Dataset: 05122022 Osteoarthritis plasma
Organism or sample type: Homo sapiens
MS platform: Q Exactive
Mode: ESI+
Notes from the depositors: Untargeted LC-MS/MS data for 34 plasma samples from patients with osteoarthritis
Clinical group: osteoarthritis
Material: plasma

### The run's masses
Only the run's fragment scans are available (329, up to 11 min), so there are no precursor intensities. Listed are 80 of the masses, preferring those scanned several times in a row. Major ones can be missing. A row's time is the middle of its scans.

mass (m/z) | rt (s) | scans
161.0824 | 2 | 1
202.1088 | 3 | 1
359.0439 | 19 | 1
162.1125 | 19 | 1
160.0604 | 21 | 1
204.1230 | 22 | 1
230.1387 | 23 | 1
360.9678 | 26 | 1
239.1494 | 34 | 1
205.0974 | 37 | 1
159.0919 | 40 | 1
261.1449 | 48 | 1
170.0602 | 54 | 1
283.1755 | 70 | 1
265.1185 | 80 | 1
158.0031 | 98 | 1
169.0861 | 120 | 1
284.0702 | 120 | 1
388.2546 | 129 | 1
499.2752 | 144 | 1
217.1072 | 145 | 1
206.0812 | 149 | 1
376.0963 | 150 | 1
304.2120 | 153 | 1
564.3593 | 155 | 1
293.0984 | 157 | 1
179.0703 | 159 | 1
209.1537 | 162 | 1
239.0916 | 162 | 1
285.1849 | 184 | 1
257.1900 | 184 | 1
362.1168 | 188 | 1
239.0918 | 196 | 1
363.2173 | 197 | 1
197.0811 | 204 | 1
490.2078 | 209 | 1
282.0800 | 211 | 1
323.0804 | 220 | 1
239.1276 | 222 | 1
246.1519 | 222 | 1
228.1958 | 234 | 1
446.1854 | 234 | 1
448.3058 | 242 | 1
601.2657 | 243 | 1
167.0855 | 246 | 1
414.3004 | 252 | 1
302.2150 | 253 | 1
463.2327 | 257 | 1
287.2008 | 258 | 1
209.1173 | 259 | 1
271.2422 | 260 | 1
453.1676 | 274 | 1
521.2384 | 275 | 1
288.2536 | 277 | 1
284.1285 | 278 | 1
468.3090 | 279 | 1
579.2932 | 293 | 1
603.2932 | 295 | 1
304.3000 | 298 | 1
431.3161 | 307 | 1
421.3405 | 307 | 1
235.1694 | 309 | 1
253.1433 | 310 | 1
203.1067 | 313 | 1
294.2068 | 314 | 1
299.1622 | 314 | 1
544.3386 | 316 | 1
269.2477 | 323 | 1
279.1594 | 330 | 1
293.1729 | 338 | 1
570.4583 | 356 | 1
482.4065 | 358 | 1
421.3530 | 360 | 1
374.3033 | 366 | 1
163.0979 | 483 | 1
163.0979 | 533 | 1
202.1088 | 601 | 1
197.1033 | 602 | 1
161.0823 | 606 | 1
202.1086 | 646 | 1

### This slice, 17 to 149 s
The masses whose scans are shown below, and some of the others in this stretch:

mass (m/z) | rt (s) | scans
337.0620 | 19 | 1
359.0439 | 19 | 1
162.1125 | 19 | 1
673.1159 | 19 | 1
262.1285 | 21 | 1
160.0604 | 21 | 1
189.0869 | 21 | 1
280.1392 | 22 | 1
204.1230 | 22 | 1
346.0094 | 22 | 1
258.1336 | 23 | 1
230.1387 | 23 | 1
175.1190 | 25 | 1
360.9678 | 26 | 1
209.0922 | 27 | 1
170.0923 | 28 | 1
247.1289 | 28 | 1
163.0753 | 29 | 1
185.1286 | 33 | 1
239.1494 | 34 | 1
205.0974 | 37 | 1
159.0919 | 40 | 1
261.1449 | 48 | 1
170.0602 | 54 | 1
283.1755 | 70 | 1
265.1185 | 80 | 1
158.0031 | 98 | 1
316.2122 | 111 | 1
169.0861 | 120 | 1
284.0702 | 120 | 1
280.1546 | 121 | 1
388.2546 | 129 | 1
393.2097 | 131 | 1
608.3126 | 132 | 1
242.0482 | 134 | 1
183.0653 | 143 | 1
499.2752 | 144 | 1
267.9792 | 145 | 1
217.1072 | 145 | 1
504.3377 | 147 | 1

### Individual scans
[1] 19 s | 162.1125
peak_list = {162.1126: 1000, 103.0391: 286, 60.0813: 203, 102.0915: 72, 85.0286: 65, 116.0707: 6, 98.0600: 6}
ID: Composition C7H16NO3+; not identified further. Estimated probability 1.00.

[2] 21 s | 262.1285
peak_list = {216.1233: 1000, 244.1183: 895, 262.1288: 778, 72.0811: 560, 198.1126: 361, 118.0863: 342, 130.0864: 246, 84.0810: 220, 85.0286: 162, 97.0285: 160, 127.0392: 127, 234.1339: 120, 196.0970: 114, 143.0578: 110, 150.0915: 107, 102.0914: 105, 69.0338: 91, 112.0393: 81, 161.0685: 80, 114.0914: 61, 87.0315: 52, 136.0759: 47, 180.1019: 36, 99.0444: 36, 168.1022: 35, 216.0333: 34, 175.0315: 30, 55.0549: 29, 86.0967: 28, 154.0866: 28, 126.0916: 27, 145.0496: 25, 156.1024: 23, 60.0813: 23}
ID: Composition C11H20NO6+; not identified further. Estimated probability 1.00. Class: Carboxylic acids and derivatives.

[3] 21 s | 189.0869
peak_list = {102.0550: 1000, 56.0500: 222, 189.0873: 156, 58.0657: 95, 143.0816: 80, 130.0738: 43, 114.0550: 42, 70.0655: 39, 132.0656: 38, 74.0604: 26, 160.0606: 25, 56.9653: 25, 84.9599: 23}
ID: Tentatively 2-[3-(carboxymethyl)imidazolidin-1-yl]acetic acid, O=C(O)CN1CCN(CC(=O)O)C1 (C7H12N2O4, [M+H]+). Estimated probability 0.63.
Candidates for C7H12N2O4 [M+H]+, with the chance of each: 2-[3-(carboxymethyl)imidazolidin-1-yl]acetic acid, O=C(O)CN1CCN(CC(=O)O)C1 (63%); something else (37%)

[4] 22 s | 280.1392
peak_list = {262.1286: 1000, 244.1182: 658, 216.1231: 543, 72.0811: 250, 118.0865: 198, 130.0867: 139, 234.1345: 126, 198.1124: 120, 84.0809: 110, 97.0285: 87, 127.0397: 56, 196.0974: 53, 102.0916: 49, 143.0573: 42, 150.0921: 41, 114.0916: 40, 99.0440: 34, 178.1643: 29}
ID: Level 3: related to the [M+H]+ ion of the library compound, CC(C)CC(NC(C=O)C(O)C(O)C(O)CO)C(=O)O, with -CH2 (-14.0157 Da). So [M+H]+ of C11H21NO7. Most simply one CH2 fewer (demethylated form or lower homolog), position undetermined. Treat the relationship as a lead only.

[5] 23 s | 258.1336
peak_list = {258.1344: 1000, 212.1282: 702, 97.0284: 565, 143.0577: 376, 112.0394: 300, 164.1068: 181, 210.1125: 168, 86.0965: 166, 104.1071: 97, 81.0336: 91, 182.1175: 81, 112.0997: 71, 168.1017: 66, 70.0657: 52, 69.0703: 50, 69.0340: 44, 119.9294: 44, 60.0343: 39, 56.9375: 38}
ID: Composition C12H20NO5+; not identified further. Estimated probability 0.99. Class: Carboxylic acids and derivatives.

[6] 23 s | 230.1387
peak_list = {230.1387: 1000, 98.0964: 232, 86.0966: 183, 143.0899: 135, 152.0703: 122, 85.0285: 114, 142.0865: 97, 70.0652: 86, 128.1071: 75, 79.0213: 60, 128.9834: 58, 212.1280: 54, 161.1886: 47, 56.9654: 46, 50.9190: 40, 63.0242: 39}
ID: Composition C11H20NO4+; not identified further. Estimated probability 0.94.

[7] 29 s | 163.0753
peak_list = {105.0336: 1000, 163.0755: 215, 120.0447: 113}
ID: Composition C10H11O2+; not identified further. Estimated probability 1.00.
Candidates for C10H10O2 [M+H]+, with the chance of each: Benzoylacetone, CC(=O)CC(=O)c1ccccc1 (48%); Allyl benzoate, C=CCOC(=O)c1ccccc1 (10%); something else (42%)

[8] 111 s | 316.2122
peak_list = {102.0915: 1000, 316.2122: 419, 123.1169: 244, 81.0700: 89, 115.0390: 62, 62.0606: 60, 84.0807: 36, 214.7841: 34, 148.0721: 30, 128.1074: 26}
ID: C16H30NO5+; most likely C16H29NO5 as [M+H]+. No structure assigned. Estimated probability 0.90. Class: Fatty Acyls.
Candidates for C16H29NO5 [M+H]+, with the chance of each: COC(=O)CCC(=O)OCCN1C(C)(C)CC(O)CC1(C)C (11%); CC1(C)CC(OC(=O)CCCC(=O)O)CC(C)(C)N1CCO (in silico) (3%); COC(=O)CCC(=O)OC1CC(C)(C)N(CCO)C(C)(C)C1 (in silico) (3%); something else (83%)

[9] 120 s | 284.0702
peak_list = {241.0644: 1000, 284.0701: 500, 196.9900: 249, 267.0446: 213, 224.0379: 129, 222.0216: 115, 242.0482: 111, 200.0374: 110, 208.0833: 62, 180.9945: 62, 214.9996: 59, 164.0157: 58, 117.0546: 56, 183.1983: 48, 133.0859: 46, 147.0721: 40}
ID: C11H14N3O4S+; most likely C11H13N3O4S as [M+H]+. No structure assigned. Estimated probability 0.73.

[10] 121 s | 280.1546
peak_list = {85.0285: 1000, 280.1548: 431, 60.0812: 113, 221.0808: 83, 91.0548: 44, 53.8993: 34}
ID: Composition C15H22NO4+; not identified further. Estimated probability 1.00.

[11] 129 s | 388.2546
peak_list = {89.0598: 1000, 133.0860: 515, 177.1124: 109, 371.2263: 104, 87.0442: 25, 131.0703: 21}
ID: [M+NH4]+ of C16H34O9: Octaethylene glycol, OCCOCCOCCOCCOCCOCCOCCOCCO. Estimated probability 0.91. Class: Organooxygen compounds.
Candidates for C16H34O9 [M+NH4]+, with the chance of each: Octaethylene glycol, OCCOCCOCCOCCOCCOCCOCCOCCO (91%); something else (9%)

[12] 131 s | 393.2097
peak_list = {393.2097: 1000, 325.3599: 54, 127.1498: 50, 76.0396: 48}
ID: Elutes with scan 11, and together they fit one molecule, C16H34O9, as [M+NH4]+ there and [M+Na]+ here. So this ion is probably C16H34NaO9+.

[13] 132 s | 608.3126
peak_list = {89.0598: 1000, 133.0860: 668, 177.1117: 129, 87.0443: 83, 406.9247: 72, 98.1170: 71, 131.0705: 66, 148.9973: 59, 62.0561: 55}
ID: C24H50NO16+; most likely C24H46O16 as [M+NH4]+. No structure assigned. Estimated probability 0.94.
Candidates for C24H46O16 [M+NH4]+, with the chance of each: O=C(O)C1OC(OCCOCCOCCOCCOCCOCCOCCOCCOCCO)C(O)C(O)C1O (in silico) (12%); something else (88%)

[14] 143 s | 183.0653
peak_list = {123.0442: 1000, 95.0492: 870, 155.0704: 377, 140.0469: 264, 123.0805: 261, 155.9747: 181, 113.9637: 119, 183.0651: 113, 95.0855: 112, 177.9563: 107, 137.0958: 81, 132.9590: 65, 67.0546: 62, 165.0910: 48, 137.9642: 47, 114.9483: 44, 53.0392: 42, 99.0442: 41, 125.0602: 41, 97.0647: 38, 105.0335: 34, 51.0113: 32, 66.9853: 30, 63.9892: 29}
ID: Formula C9H10O4, ion [M+H]+. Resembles Syringaldehyde (COc1cc(C=O)cc(OC)c1O) but not peak for peak; possibly an isomer. Class: Benzenoids > Phenols.

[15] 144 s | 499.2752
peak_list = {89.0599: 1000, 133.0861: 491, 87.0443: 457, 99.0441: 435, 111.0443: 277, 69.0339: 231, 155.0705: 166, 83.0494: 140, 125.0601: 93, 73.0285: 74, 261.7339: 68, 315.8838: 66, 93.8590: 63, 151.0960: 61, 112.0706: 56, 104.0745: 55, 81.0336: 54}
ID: C22H43O12+; most likely C22H42O12 as [M+H]+. No structure assigned. Estimated probability 0.93.
Candidates for C22H42O12 [M+H]+, with the chance of each: OCCOCCOCCOCCOC1COC2C(OCCOCCOCCOCCO)COC12 (43%); O=C(CCCCC(=O)OCCOCCOCCOCCO)OCCOCCOCCOCCO (11%); something else (46%)

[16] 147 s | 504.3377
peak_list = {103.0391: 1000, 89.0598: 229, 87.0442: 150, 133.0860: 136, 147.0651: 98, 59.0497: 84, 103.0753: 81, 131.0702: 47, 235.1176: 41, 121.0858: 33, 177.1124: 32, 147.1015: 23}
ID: C22H50NO11+; most likely C22H46O11 as [M+NH4]+. No structure assigned. Estimated probability 0.74. Class: Organooxygen compounds.

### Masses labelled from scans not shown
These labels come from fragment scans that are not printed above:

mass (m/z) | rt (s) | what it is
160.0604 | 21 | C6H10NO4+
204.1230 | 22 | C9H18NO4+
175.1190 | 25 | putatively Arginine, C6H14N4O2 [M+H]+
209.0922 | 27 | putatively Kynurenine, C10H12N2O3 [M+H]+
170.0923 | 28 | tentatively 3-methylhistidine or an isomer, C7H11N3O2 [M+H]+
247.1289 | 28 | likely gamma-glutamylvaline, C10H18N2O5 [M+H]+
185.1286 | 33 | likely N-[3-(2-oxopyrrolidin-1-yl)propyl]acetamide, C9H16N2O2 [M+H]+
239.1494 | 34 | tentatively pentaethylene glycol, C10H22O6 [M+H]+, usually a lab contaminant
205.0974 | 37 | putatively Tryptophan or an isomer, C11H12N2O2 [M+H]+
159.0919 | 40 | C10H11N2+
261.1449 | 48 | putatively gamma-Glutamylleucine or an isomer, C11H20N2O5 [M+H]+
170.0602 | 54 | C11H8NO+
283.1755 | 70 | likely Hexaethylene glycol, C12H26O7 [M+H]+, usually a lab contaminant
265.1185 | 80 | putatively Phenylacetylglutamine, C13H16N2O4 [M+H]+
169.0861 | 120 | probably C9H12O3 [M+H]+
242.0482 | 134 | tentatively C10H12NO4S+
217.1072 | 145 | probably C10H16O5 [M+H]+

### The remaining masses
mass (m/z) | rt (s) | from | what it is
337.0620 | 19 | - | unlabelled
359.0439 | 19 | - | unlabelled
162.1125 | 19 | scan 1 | C7H16NO3+
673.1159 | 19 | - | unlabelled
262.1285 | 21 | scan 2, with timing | probably [M+H-H2O]+ of the molecule that gives 280.1392 (C11H21NO7)
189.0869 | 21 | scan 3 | tentatively 2-[3-(carboxymethyl)imidazolidin-1-yl]acetic acid, C7H12N2O4 [M+H]+
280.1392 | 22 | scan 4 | probably C11H21NO7 [M+H]+
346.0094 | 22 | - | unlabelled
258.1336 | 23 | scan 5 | C12H20NO5+
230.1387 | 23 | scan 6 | C11H20NO4+
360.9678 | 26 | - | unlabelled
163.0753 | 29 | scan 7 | C10H11O2+
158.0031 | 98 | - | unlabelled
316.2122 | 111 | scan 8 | probably C16H29NO5 [M+H]+
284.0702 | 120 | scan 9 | probably C11H13N3O4S [M+H]+
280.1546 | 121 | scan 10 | C15H22NO4+
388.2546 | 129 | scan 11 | Octaethylene glycol, C16H34O9 [M+NH4]+, usually a lab contaminant
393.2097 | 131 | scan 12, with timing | probably [M+Na]+ of the molecule that gives 388.2546 (Octaethylene glycol), usually a lab contaminant
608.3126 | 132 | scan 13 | probably C24H46O16 [M+NH4]+
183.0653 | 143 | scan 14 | tentatively Syringaldehyde or an isomer, C9H10O4 [M+H]+
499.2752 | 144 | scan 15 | probably C22H42O12 [M+H]+
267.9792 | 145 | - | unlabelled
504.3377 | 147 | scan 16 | probably C22H46O11 [M+NH4]+

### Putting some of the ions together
- At 22 s, 2 masses probably come from one molecule, C11H21NO7: 280.1392 [M+H]+ and 262.1285 [M+H-H2O]+.
- At 129 s, 2 masses probably come from one molecule, Octaethylene glycol (C16H34O9), usually a lab contaminant: 388.2546 [M+NH4]+ and 393.2097 [M+Na]+.